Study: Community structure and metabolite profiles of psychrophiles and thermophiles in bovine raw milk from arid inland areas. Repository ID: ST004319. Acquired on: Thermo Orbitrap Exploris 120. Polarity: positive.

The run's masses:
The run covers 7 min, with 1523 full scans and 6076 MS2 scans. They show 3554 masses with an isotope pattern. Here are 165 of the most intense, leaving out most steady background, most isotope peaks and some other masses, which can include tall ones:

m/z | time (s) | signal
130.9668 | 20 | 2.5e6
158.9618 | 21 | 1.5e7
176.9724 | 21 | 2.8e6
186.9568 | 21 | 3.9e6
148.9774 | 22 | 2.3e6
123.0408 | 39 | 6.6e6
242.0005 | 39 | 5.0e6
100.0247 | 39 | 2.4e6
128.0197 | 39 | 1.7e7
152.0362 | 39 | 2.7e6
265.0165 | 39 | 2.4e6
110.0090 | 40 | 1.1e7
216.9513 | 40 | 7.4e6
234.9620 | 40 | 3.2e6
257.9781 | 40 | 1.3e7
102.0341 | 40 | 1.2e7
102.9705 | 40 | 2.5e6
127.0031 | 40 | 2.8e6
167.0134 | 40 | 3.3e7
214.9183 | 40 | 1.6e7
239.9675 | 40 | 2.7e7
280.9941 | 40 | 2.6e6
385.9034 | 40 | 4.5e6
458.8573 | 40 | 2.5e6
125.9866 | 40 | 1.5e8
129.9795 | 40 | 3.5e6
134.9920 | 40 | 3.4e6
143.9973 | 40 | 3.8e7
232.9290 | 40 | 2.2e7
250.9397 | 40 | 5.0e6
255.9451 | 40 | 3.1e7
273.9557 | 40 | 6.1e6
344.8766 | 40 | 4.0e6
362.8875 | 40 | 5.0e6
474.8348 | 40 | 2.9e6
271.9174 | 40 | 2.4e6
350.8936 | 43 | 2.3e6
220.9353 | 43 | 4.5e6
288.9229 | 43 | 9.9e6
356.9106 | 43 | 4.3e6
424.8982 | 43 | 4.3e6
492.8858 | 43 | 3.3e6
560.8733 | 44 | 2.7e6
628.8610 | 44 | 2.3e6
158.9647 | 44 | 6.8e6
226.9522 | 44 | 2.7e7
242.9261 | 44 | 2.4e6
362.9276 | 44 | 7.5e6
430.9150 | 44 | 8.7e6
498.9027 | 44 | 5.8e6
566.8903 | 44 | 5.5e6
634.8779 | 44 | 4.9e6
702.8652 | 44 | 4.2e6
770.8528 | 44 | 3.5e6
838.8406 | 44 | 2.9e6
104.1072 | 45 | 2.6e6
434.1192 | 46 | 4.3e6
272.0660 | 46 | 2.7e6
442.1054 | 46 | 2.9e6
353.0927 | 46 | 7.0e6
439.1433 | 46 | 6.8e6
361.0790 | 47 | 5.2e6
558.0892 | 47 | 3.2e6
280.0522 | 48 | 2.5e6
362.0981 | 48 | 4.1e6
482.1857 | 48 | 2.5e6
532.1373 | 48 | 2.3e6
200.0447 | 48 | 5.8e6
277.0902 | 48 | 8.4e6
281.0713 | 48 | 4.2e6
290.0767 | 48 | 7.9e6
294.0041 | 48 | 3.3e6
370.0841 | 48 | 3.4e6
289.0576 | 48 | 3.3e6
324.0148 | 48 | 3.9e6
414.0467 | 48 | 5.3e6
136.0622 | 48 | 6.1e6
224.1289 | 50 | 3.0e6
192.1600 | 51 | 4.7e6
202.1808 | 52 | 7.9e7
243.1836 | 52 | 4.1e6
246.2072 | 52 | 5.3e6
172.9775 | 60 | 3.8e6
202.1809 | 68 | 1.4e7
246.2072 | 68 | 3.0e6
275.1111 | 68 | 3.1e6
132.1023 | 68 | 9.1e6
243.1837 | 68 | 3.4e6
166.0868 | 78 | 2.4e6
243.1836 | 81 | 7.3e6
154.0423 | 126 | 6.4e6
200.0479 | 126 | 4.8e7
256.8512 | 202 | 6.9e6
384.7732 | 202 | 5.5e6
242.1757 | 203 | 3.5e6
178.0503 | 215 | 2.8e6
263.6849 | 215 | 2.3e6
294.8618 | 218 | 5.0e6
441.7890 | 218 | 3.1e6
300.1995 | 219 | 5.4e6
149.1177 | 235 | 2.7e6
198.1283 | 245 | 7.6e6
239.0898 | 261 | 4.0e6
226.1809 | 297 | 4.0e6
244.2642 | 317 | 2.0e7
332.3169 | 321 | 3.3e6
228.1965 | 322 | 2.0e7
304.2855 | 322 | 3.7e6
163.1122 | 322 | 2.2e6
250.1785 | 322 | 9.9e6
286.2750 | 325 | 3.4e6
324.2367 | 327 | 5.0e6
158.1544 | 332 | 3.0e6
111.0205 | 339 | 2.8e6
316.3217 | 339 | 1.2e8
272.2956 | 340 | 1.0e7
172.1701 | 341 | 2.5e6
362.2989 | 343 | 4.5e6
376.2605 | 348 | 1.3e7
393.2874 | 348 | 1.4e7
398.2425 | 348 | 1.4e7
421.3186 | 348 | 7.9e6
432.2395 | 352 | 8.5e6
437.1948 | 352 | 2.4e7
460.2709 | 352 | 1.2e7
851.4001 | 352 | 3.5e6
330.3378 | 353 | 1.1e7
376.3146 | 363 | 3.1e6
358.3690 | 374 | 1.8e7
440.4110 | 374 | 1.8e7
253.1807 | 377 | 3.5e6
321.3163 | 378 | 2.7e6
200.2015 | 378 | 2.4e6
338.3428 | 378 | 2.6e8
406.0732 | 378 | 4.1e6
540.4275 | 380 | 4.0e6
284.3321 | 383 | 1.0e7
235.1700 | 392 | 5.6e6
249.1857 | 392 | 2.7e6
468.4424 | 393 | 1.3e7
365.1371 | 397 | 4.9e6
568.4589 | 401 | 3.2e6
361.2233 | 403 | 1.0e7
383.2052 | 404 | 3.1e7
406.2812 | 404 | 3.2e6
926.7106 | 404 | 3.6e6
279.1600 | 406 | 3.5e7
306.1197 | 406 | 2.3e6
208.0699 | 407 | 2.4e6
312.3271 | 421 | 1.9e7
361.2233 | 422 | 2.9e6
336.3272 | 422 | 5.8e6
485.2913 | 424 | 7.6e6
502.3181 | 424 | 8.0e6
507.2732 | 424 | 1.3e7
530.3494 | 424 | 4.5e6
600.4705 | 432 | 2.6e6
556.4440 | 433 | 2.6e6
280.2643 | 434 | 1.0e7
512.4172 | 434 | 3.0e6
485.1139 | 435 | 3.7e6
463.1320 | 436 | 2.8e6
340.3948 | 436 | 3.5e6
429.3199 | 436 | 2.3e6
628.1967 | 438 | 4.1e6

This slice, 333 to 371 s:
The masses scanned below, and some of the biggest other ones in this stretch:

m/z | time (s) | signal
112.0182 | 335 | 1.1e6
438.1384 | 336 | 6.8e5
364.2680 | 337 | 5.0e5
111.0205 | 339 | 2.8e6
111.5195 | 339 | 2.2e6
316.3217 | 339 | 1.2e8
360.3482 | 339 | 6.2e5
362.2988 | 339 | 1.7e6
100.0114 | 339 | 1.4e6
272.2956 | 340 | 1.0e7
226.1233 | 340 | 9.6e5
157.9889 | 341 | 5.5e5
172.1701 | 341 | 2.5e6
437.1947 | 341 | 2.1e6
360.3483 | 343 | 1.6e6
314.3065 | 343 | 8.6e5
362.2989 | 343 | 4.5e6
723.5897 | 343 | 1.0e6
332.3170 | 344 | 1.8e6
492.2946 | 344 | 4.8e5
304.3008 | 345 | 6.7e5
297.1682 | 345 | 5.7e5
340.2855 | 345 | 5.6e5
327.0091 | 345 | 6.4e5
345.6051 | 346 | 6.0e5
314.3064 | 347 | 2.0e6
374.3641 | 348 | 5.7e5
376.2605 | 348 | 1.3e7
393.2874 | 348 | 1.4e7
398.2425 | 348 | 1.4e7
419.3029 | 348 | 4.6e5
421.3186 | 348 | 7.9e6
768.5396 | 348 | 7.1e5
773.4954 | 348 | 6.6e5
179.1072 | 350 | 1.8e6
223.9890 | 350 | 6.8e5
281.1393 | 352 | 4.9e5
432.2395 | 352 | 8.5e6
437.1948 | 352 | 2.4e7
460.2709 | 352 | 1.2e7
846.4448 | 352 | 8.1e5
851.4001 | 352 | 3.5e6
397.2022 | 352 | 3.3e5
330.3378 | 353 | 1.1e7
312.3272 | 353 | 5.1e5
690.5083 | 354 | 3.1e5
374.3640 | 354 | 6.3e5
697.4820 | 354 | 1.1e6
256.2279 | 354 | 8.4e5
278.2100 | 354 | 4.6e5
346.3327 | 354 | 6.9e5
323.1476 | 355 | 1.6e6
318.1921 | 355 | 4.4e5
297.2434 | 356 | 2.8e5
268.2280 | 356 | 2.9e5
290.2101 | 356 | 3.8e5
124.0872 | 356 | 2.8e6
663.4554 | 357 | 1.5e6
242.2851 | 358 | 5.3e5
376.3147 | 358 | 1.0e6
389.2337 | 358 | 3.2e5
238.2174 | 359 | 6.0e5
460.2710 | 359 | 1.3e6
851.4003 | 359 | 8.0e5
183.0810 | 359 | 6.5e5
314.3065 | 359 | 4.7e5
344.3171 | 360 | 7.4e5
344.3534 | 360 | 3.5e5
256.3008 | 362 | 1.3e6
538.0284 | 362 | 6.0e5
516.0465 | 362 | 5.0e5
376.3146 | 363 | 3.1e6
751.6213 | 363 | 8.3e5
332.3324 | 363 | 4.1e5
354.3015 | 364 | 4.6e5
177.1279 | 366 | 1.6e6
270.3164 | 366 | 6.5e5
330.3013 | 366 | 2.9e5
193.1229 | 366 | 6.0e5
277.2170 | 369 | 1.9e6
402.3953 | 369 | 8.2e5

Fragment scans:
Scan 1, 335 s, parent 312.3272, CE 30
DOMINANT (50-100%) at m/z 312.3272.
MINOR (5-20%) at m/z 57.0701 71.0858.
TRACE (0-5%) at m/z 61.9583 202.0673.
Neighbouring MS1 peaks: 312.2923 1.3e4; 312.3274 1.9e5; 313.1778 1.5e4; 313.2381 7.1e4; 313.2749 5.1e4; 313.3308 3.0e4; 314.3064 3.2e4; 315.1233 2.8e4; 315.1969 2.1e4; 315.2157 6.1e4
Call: The ion is C20H42NO+. (p = 0.99).
Annotated peaks: 57.0701 C4H9+ | 71.0858 C5H11+ | 312.3272 C20H42NO+ (precursor)

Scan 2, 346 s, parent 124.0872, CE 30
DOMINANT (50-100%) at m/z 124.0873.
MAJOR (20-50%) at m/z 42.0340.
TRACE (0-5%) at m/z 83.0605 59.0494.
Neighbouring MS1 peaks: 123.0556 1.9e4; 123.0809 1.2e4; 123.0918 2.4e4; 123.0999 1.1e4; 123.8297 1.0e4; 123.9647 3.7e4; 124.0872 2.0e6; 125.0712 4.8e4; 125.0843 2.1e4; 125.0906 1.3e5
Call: Likely formula C6H9N3 ([M+H]+, ion C6H10N3+). (p = 0.83).
Annotated peaks: 42.0340 C2H4N+ (C4H6N2 lost) | 83.0605 C4H7N2+ (C2H3N lost) | 124.0873 C6H10N3+ (precursor)

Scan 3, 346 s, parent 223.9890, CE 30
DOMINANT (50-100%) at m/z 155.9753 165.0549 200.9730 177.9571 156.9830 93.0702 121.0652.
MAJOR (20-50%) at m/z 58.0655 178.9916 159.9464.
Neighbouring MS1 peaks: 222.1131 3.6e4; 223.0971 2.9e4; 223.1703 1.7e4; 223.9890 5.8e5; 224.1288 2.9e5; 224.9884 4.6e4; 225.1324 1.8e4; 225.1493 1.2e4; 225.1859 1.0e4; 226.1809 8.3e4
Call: Unassigned.

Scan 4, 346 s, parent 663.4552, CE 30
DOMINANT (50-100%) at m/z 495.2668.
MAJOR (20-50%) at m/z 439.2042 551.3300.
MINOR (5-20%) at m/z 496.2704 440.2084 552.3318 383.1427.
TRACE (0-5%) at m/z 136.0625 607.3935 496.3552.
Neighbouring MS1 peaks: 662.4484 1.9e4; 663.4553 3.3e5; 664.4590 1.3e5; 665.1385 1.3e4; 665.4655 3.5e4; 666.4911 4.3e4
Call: [M+H]+ of C42H63O4P, probably Tris(2,4-di-tert-butylphenyl)phosphate, CC(C)(C)c1ccc(OP(=O)(Oc2ccc(C(C)(C)C)cc2C(C)(C)C)Oc2ccc(C(C)(C)C)cc2C(C)(C)C)c(C(C)(C)C)c1. (p = 0.83). Likely class: Organic phosphoric acids and derivatives.
Possible structures for C42H63O4P [M+H]+ (probability): Tris(2,4-di-tert-butylphenyl)phosphate, CC(C)(C)c1ccc(OP(=O)(Oc2ccc(C(C)(C)C)cc2C(C)(C)C)Oc2ccc(C(C)(C)C)cc2C(C)(C)C)c(C(C)(C)C)c1: 0.83 | not listed: 0.17
Annotated peaks: 383.1427 C22H24O4P+ | 439.2042 C26H32O4P+ | 495.2668 C30H40O4P+ | 551.3300 C34H48O4P+

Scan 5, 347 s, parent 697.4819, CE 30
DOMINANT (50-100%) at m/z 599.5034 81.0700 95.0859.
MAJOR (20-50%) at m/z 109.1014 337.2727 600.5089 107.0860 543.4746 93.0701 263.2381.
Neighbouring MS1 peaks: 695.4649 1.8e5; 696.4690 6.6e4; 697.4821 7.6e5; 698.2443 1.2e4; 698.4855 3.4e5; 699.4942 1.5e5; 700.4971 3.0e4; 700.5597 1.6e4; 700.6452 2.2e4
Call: A weak lead: PA 36:4, C39H69O8P, [M+H]+. (p = 0.56).
Annotated peaks: 81.0700 C6H9+ | 93.0701 C7H9+ | 95.0859 C7H11+ | 107.0860 C8H11+ | 109.1014 C8H13+ | 263.2381 C18H31O+ | 599.5034 C39H67O4+ (H3PO4 lost)

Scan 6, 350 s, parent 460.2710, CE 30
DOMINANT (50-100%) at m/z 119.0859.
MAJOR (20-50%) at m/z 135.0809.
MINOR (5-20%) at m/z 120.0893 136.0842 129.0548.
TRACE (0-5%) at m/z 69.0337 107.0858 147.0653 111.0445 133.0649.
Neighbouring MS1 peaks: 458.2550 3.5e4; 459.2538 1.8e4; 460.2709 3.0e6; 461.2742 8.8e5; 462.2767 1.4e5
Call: By mass alone: 135.0809 C9H11O+, 129.0548 C6H9O3+, 119.0859 C9H11+. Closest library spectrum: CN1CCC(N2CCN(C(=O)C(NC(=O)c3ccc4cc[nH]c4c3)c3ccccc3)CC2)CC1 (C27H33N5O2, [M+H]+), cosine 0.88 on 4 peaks; too weak to name it.

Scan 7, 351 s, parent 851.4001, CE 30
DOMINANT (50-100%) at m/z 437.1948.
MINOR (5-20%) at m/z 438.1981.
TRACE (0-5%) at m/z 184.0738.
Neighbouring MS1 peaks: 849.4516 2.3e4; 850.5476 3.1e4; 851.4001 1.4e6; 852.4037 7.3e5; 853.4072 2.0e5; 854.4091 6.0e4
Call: Best ion formula, uncertain: C48H60NaO12+. (p = 0.73).
Annotated peaks: 437.1948 C24H30NaO6+

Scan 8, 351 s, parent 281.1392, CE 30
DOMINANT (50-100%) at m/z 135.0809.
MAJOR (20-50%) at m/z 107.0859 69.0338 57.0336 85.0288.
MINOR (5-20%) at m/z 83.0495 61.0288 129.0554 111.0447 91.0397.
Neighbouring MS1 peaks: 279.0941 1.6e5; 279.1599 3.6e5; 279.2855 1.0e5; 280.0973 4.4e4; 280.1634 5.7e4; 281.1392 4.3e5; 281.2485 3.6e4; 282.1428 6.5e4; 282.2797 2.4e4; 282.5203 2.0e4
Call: The ion is C15H21O5+. (p = 1.00).
Possible structures for C15H22O6 [M+H-H2O]+ (probability): Cc1ccc(C2OC(CO)C(O)C(C(O)CO)O2)cc1C: 0.27 | Cc1ccc(C2OCC(O)C(C(O)C(O)CO)O2)cc1C: 0.09 | Cc1ccc(C2OCC(O)C(C(O)C(O)CO)O2)c(C)c1: 0.07 | not listed: 0.57
Annotated peaks: 57.0336 C3H5O+ | 61.0288 C2H5O2+ | 69.0338 C4H5O+ | 83.0495 C5H7O+ | 85.0288 C4H5O2+ | 91.0397 C3H7O3+ | 107.0859 C8H11+ | 111.0447 C6H7O2+ | 129.0554 C6H9O3+ | 135.0809 C9H11O+

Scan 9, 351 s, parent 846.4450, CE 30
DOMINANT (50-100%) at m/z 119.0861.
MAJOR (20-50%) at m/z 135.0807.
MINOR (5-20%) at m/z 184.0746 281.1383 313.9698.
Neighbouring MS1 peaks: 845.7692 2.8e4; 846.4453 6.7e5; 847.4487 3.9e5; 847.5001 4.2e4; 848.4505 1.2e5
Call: Best ion formula, uncertain: C48H64NO12+. This ion alone may not settle the call. (p = 0.71).
Annotated peaks: 119.0861 C9H11+ | 135.0807 C9H11O+ | 281.1383 C15H21O5+

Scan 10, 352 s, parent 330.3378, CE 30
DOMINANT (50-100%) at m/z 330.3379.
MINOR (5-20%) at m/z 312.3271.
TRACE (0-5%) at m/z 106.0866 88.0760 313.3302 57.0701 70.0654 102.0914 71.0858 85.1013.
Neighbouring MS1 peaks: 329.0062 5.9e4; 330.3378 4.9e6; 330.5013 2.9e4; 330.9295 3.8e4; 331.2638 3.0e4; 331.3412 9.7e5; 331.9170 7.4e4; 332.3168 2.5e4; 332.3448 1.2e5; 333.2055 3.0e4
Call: The ion is C20H44NO2+. (p = 1.00).
Annotated peaks: 57.0701 C4H9+ | 71.0858 C5H11+ | 85.1013 C6H13+ | 312.3271 C20H42NO+ (H2O lost) | 330.3379 C20H44NO2+ (precursor)

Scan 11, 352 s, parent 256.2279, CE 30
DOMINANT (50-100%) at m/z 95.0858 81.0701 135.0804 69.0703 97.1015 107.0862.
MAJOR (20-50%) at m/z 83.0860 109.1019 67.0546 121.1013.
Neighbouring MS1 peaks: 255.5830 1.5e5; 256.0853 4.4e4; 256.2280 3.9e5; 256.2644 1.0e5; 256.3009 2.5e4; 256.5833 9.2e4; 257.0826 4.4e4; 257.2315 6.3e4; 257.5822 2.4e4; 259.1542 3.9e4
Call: The ion is C15H30NO2+. (p = 1.00).
Annotated peaks: 67.0546 C5H7+ | 69.0703 C5H9+ | 81.0701 C6H9+ | 83.0860 C6H11+ | 95.0858 C7H11+ | 97.1015 C7H13+ | 107.0862 C8H11+ | 109.1019 C8H13+ | 121.1013 C9H13+ | 135.0804 C9H11O+

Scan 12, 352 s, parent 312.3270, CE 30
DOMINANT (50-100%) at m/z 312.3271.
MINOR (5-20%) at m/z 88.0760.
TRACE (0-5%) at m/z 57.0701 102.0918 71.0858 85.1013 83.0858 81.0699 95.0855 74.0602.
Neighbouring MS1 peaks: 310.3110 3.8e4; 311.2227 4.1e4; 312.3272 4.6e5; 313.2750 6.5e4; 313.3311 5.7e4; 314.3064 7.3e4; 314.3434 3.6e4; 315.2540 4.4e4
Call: The ion is C20H42NO+. (p = 1.00). Likely class: Fatty Acyls.
Annotated peaks: 57.0701 C4H9+ | 71.0858 C5H11+ | 74.0602 C3H8NO+ | 81.0699 C6H9+ | 83.0858 C6H11+ | 85.1013 C6H13+ | 88.0760 C4H10NO+ | 95.0855 C7H11+ | 102.0918 C5H12NO+ | 312.3271 C20H42NO+ (precursor)

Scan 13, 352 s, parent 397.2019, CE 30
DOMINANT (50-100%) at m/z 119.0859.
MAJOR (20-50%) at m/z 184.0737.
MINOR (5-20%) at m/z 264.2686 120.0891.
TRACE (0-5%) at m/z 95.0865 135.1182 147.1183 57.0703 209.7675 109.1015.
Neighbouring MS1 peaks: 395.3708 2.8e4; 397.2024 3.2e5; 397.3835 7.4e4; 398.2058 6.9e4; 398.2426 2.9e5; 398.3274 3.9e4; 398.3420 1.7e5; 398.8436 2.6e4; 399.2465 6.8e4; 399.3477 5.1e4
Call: The ion is C24H29O5+. A better scan would help confirm this. (p = 0.94).
Possible structures for C24H30O6 [M+H-H2O]+ (probability): Dimethyldibenzylidene sorbitol, Cc1ccc(C2OC3COC(c4ccc(C)c(C)c4)OC3C(C(O)CO)O2)cc1C: 0.17 | Cc1ccc(C)c(C2OC3COC(c4cc(C)ccc4C)OC3C(C(O)CO)O2)c1: 0.06 | not listed: 0.77
Annotated peaks: 95.0865 C7H11+ | 119.0859 C9H11+

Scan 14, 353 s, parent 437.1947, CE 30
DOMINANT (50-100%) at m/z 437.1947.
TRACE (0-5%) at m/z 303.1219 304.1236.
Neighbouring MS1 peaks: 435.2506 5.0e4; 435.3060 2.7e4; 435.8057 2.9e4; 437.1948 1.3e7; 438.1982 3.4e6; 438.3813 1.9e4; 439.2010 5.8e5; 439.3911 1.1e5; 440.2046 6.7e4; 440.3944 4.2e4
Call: The ion is C24H30NaO6+. A better scan would help confirm this. (p = 0.91).
Possible structures for C24H30O6 [M+Na]+ (probability): Dimethyldibenzylidene sorbitol, Cc1ccc(C2OC3COC(c4ccc(C)c(C)c4)OC3C(C(O)CO)O2)cc1C: 0.34 | CCc1ccc(C2OC3COC(c4ccc(CC)cc4)OC3C(C(O)CO)O2)cc1: 0.07 | not listed: 0.59
Annotated peaks: 303.1219 C15H20NaO5+ | 437.1947 C24H30NaO6+ (precursor)

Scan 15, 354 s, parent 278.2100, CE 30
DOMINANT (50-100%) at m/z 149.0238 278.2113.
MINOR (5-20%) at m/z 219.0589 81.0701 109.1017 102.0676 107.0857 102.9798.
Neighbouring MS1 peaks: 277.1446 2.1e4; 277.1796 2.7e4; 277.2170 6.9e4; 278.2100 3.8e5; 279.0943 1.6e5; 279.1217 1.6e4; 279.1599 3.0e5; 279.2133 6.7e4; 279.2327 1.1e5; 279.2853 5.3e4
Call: The ion is C15H29NNaO2+. This ion alone may not settle the call.

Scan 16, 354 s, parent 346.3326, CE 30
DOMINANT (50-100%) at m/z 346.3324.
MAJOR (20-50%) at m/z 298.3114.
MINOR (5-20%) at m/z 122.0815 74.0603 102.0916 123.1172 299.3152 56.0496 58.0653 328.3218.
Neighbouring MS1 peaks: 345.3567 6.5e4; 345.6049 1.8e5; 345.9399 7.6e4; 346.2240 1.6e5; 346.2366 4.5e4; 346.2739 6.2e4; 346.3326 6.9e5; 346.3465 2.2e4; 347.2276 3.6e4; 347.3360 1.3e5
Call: [M+H]+ of C20H43NO3; a weak lead is N,N-bis(2-hydroxyethyl)hexadecan-1-amine oxide, CCCCCCCCCCCCCCCC[N+]([O-])(CCO)CCO or something close to it. (p = 0.58). Likely class: Organonitrogen compounds.
Annotated peaks: 56.0496 C3H6N+ | 58.0653 C3H8N+ | 74.0603 C3H8NO+ | 102.0916 C5H12NO+ | 122.0815 C4H12NO3+ | 123.1172 C9H15+ | 298.3114 C19H40NO+ (CH4O2 lost) | 328.3218 C20H42NO2+ (H2O lost) | 346.3324 C20H44NO3+ (precursor)

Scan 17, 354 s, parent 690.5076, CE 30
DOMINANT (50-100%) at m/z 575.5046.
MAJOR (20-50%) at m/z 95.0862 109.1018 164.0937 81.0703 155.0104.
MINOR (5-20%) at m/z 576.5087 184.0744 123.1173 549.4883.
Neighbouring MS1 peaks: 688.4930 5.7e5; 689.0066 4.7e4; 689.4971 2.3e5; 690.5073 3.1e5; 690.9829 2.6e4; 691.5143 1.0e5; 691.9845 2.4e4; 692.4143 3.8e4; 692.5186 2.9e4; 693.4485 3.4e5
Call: The ion is C37H73NO8P+. (p = 0.94). Likely class: Glycerophospholipids.
Annotated peaks: 81.0703 C6H9+ | 95.0862 C7H11+ | 109.1018 C8H13+ | 123.1173 C9H15+ | 155.0104 C3H8O5P+ | 184.0744 C5H15NO4P+ | 549.4883 C35H65O4+

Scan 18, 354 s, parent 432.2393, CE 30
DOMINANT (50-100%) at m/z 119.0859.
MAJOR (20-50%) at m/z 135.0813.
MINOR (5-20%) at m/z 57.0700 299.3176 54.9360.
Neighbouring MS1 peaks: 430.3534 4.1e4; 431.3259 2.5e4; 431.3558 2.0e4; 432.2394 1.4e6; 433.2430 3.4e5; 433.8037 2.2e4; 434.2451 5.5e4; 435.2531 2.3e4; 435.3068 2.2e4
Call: Elutes with scan 14, and the two masses fit one molecule, C24H30O6, as [M+Na]+ there and [M+NH4]+ here. That would make the ion C24H34NO6+.
Annotated peaks: 57.0700 C4H9+ | 119.0859 C9H11+ | 135.0813 C9H11O+

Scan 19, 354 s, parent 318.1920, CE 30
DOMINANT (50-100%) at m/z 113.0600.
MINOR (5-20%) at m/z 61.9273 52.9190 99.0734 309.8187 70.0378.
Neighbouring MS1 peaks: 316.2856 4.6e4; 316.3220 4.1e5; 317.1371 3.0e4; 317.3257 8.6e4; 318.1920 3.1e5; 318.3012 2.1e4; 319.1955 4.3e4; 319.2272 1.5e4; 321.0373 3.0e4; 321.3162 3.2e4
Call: Best ion formula, uncertain: C15H28NO6+. A better scan would help confirm this. (p = 0.70).
Possible structures for C15H24O6 [M+NH4]+ (probability): 2-[2-(2-prop-2-enoyloxypropoxy)propoxy]propyl prop-2-enoate, C=CC(=O)OCC(C)OCC(C)OCC(C)OC(=O)C=C: 0.16 | not listed: 0.84
Annotated peaks: 113.0600 C6H9O2+

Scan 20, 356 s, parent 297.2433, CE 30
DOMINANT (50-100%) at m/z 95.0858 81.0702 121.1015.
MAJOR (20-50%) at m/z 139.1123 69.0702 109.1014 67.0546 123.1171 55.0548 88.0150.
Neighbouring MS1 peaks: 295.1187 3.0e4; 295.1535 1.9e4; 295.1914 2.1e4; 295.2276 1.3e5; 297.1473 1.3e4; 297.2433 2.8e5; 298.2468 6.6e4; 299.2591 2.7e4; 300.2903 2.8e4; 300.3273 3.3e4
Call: The ion is C18H33O3+. (p = 0.99).
Annotated peaks: 55.0548 C4H7+ | 67.0546 C5H7+ | 69.0702 C5H9+ | 81.0702 C6H9+ | 95.0858 C7H11+ | 109.1014 C8H13+ | 121.1015 C9H13+ | 123.1171 C9H15+ | 139.1123 C9H15O+

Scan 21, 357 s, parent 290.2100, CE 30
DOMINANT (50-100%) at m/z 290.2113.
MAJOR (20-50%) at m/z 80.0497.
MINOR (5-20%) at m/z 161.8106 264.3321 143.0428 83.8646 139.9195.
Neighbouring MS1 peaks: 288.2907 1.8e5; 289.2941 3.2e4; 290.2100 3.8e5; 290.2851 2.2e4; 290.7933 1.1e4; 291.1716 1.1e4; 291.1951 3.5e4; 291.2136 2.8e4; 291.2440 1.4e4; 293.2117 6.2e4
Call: The ion is C16H29NNaO2+. This ion alone may not settle the call.

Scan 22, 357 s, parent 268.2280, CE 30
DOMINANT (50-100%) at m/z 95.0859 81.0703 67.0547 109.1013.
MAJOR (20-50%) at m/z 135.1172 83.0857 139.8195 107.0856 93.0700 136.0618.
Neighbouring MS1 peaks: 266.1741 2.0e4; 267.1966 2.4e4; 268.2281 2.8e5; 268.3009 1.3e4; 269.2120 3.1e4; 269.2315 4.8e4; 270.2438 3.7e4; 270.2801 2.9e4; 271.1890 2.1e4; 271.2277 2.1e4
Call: The ion is C16H30NO2+. (p = 0.98).
Annotated peaks: 67.0547 C5H7+ | 81.0703 C6H9+ | 83.0857 C6H11+ | 93.0700 C7H9+ | 95.0859 C7H11+ | 107.0856 C8H11+ | 109.1013 C8H13+ | 135.1172 C10H15+

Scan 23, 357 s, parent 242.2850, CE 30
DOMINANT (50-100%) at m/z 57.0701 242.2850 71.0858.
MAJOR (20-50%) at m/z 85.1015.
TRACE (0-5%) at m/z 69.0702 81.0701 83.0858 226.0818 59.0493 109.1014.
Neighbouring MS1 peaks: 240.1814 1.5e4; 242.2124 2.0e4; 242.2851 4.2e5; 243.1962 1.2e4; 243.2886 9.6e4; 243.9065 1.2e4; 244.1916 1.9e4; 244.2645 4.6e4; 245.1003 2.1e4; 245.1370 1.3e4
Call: The ion is C16H36N+. (p = 1.00). Likely class: Organonitrogen compounds.
Annotated peaks: 57.0701 C4H9+ | 71.0858 C5H11+ | 85.1015 C6H13+ | 242.2850 C16H36N+ (precursor)

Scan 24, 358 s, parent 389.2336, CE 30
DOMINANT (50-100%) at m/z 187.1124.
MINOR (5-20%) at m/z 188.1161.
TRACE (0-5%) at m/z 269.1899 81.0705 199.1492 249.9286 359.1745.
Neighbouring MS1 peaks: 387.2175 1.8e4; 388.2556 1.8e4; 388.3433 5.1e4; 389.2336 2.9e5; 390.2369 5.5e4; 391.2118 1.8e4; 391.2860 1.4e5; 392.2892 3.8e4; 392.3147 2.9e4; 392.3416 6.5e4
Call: Likely formula C23H32O5 ([M+H]+, ion C23H33O5+). (p = 0.98). Likely class: Prenol lipids.
Possible structures for C23H32O5 [M+H]+ (probability): CC(C)c1ccc2c(c1)C(=O)CC1C(C)(C(=O)OCC(O)CO)CCCC21C (in silico): 0.06 | CC(C)c1ccc2c(c1)C(=O)CC1C(C)(C(=O)OC(CO)CO)CCCC21C (in silico): 0.04 | not listed: 0.90
Annotated peaks: 187.1124 C13H15O+ | 269.1899 C19H25O+

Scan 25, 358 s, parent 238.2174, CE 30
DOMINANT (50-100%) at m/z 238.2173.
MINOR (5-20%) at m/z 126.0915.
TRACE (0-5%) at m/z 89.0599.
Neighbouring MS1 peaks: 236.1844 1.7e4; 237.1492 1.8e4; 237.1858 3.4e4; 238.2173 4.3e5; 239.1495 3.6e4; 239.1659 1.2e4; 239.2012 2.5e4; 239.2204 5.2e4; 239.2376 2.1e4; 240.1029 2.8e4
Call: The ion is C15H28NO+. (p = 0.98).
Annotated peaks: 126.0915 C7H12NO+ | 238.2173 C15H28NO+ (precursor)

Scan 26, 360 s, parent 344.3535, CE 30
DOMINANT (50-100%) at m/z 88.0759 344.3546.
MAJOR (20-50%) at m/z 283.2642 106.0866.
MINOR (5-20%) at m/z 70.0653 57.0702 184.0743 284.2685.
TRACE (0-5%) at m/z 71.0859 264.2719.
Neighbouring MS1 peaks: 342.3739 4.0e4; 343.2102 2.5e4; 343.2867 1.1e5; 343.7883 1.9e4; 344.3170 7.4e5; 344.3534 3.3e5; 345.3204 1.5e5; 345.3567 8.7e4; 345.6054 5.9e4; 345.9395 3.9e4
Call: The ion is C21H46NO2+. (p = 1.00).
Annotated peaks: 57.0702 C4H9+ | 344.3546 C21H46NO2+ (precursor)

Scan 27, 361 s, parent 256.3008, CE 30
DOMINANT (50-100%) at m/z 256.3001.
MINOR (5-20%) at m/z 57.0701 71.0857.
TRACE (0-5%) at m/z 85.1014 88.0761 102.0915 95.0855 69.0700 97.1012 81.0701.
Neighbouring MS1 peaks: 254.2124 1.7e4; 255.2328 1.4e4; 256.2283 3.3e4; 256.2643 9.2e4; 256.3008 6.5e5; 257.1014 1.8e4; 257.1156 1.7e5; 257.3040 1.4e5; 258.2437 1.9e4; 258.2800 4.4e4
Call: The ion is C17H38N+. (p = 1.00). Likely class: Organonitrogen compounds.
Annotated peaks: 57.0701 C4H9+ | 69.0700 C5H9+ | 71.0857 C5H11+ | 85.1014 C6H13+ | 97.1012 C7H13+ | 256.3001 C17H38N+ (precursor)

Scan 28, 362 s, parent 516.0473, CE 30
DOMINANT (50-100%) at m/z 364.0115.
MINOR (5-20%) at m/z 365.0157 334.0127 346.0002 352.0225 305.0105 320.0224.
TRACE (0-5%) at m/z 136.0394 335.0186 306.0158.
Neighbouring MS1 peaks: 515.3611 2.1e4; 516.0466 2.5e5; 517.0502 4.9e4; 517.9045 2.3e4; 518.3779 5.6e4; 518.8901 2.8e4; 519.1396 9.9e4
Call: No annotation.

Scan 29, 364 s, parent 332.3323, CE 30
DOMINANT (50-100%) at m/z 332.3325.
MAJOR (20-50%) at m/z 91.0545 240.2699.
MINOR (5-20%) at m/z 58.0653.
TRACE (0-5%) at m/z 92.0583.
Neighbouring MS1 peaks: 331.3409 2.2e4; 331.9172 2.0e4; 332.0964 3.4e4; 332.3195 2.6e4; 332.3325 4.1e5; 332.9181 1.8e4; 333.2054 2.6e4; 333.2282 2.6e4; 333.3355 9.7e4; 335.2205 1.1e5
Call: [M]+ of C23H42N: Benzyl-dimethyl-tetradecylammonium, CCCCCCCCCCCCCC[N+](C)(C)Cc1ccccc1, or an isomer much like it. (p = 0.97). Likely class: Benzene and substituted derivatives.
Annotated peaks: 58.0653 C3H8N+ | 91.0545 C7H7+ | 240.2699 C16H34N+ (C7H8 lost) | 332.3325 C23H42N+ (precursor)

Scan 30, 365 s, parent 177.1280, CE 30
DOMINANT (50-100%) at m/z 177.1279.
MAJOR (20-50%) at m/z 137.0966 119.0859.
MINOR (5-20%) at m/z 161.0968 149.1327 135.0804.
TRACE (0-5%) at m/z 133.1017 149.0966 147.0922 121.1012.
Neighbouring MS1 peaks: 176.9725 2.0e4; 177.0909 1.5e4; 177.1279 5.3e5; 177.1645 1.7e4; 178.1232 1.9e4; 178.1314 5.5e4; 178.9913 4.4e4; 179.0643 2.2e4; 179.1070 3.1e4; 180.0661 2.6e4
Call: The ion is C12H17O+. (p = 0.98).
Annotated peaks: 119.0859 C9H11+ (C3H6O lost) | 121.1012 C9H13+ (C3H4O lost) | 133.1017 C10H13+ (C2H4O lost) | 135.0804 C9H11O+ (C3H6 lost) | 137.0966 C9H13O+ (C3H4 lost) | 149.0966 C10H13O+ (C2H4 lost) | 149.1327 C11H17+ (CO lost) | 161.0968 C11H13O+ (CH4 lost) | 177.1279 C12H17O+ (precursor)

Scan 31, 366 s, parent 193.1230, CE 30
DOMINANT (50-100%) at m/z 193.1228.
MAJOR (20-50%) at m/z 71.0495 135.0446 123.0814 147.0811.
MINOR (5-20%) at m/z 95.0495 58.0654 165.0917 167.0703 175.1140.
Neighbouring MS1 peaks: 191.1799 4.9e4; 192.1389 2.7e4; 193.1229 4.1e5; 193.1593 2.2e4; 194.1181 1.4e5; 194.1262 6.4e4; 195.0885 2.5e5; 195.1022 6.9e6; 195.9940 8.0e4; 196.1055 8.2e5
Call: Likely formula C12H16O2 ([M+H]+, ion C12H17O2+). (p = 0.97).
Possible structures for C12H16O2 [M+H]+ (probability): 1-(4-ethoxyphenyl)-2-methylpropan-1-one, CCOc1ccc(C(=O)C(C)C)cc1: 0.16 | 1-(4-ethoxyphenyl)butan-1-one, CCCC(=O)c1ccc(OCC)cc1: 0.10 | not listed: 0.74
Annotated peaks: 71.0495 C4H7O+ | 95.0495 C6H7O+ (C6H10O lost) | 123.0814 C8H11O+ (C4H6O lost) | 135.0446 C8H7O2+ (C4H10 lost) | 147.0811 C10H11O+ (C2H6O lost) | 165.0917 C10H13O2+ (C2H4 lost) | 193.1228 C12H17O2+ (precursor)

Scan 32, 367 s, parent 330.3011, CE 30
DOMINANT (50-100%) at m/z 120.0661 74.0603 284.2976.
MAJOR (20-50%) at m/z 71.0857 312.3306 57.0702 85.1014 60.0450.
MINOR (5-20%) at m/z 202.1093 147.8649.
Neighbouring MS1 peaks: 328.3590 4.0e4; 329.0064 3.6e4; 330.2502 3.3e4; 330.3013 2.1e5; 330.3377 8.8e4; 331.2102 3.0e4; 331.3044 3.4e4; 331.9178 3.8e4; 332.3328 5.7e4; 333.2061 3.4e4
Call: By mass alone: 120.0661 C4H10NO3+, 85.1014 C6H13+, 74.0603 C3H8NO+, 71.0857 C5H11+, 60.0450 C2H6NO+, 57.0702 C4H9+.

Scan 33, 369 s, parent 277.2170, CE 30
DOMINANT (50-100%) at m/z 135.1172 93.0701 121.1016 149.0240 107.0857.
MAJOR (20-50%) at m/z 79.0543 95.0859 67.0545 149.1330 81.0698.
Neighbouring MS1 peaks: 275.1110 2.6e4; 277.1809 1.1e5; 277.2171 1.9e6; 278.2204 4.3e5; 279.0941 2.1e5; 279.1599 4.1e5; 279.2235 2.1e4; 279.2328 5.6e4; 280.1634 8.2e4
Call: The ion is C18H29O2+. (p = 1.00). Likely class: Fatty Acyls.
Annotated peaks: 67.0545 C5H7+ | 79.0543 C6H7+ | 81.0698 C6H9+ | 93.0701 C7H9+ | 95.0859 C7H11+ | 107.0857 C8H11+ | 121.1016 C9H13+ | 135.1172 C10H15+ | 149.1330 C11H17+

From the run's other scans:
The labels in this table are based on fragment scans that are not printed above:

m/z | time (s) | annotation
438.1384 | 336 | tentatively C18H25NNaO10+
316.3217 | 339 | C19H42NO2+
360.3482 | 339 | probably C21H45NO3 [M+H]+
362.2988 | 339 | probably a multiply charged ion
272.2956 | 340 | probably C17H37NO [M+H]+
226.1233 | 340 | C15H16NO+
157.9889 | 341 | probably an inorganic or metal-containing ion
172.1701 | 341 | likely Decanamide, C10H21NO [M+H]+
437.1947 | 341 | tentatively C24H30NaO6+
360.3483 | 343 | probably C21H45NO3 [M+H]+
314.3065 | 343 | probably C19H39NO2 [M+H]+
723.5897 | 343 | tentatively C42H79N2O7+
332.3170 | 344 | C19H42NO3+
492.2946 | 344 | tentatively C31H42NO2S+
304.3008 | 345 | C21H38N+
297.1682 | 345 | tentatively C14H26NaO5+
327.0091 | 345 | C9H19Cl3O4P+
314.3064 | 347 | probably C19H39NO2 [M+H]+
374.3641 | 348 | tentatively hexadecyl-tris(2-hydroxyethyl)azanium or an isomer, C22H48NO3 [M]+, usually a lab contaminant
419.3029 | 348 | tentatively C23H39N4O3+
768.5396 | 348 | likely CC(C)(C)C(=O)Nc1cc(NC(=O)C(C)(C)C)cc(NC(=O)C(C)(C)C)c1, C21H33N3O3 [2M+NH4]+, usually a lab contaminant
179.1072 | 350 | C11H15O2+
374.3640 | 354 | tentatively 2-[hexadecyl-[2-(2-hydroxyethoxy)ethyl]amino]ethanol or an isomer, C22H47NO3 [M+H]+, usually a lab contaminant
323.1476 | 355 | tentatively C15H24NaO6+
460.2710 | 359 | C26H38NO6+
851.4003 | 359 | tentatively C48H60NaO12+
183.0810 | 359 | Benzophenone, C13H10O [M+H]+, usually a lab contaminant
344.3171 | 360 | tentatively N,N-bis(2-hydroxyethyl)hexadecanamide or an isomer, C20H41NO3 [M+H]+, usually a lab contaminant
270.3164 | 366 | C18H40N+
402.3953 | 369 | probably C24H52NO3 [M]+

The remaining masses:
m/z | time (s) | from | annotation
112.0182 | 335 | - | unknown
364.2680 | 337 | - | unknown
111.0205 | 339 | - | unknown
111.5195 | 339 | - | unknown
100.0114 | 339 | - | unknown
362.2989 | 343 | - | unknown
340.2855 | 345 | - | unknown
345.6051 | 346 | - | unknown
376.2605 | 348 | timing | probably [M+H]+ of the molecule that gives 768.5396 (C21H33N3O3), usually a lab contaminant
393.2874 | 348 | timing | probably [M+NH4]+ of the molecule that gives 768.5396 (C21H33N3O3), usually a lab contaminant
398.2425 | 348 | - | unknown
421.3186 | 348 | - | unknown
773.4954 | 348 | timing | probably [2M+Na]+ of the molecule that gives 768.5396 (C21H33N3O3), usually a lab contaminant
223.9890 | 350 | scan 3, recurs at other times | unknown (perhaps background, or a peak's tail)
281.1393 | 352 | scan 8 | C15H21O5+
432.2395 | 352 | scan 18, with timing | probably [M+NH4]+ of the molecule that gives 437.1948 (C24H30O6)
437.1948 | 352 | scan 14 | probably C24H30NaO6+, which with 432.2395 and 851.4001 fits [M+Na]+ of C24H30O6
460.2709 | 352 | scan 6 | unknown
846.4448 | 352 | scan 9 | tentatively C48H64NO12+
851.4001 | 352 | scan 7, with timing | probably [2M+Na]+ of the molecule that gives 437.1948 (C24H30O6)
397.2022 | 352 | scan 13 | probably C24H29O5+
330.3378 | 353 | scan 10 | C20H44NO2+
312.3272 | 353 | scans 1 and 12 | C20H42NO+
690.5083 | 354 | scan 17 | C37H73NO8P+
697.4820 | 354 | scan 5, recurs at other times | tentatively PA 36:4, C39H69O8P [M+H]+ (perhaps background, or a peak's tail)
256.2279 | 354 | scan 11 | C15H30NO2+
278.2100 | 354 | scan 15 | probably C15H29NNaO2+
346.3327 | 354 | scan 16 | tentatively N,N-bis(2-hydroxyethyl)hexadecan-1-amine oxide or an isomer, C20H43NO3 [M+H]+, usually a lab contaminant
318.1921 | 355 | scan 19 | tentatively C15H28NO6+
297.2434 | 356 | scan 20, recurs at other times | C18H33O3+ (perhaps background, or a peak's tail)
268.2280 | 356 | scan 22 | C16H30NO2+
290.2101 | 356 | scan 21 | probably C16H29NNaO2+
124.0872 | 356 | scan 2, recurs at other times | probably C6H9N3 [M+H]+ (perhaps background, or a peak's tail)
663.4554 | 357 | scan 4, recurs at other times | likely Tris(2,4-di-tert-butylphenyl)phosphate, C42H63O4P [M+H]+, usually a lab contaminant (perhaps background, or a peak's tail)
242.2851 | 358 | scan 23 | C16H36N+
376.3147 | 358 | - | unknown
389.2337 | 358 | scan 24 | probably C23H32O5 [M+H]+
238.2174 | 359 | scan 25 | C15H28NO+
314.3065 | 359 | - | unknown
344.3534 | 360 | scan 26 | C21H46NO2+
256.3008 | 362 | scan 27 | C17H38N+
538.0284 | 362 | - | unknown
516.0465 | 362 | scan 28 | unknown
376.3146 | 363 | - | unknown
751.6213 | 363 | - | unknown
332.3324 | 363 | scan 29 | Benzyl-dimethyl-tetradecylammonium or an isomer, C23H42N [M]+, usually a lab contaminant
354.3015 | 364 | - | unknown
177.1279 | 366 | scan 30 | C12H17O+
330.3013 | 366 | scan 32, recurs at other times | unknown (perhaps background, or a peak's tail)
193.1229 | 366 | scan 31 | probably C12H16O2 [M+H]+
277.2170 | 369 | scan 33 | C18H29O2+

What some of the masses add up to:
- At 348 s, 4 masses probably come from one molecule, likely CC(C)(C)C(=O)Nc1cc(NC(=O)C(C)(C)C)cc(NC(=O)C(C)(C)C)c1 (C21H33N3O3), usually a lab contaminant: 768.5396 [2M+NH4]+, 376.2605 [M+H]+, 393.2874 [M+NH4]+ and 773.4954 [2M+Na]+.
- At 352 s, 3 masses probably come from one molecule, C24H30O6: 437.1948 [M+Na]+, 432.2395 [M+NH4]+ and 851.4001 [2M+Na]+.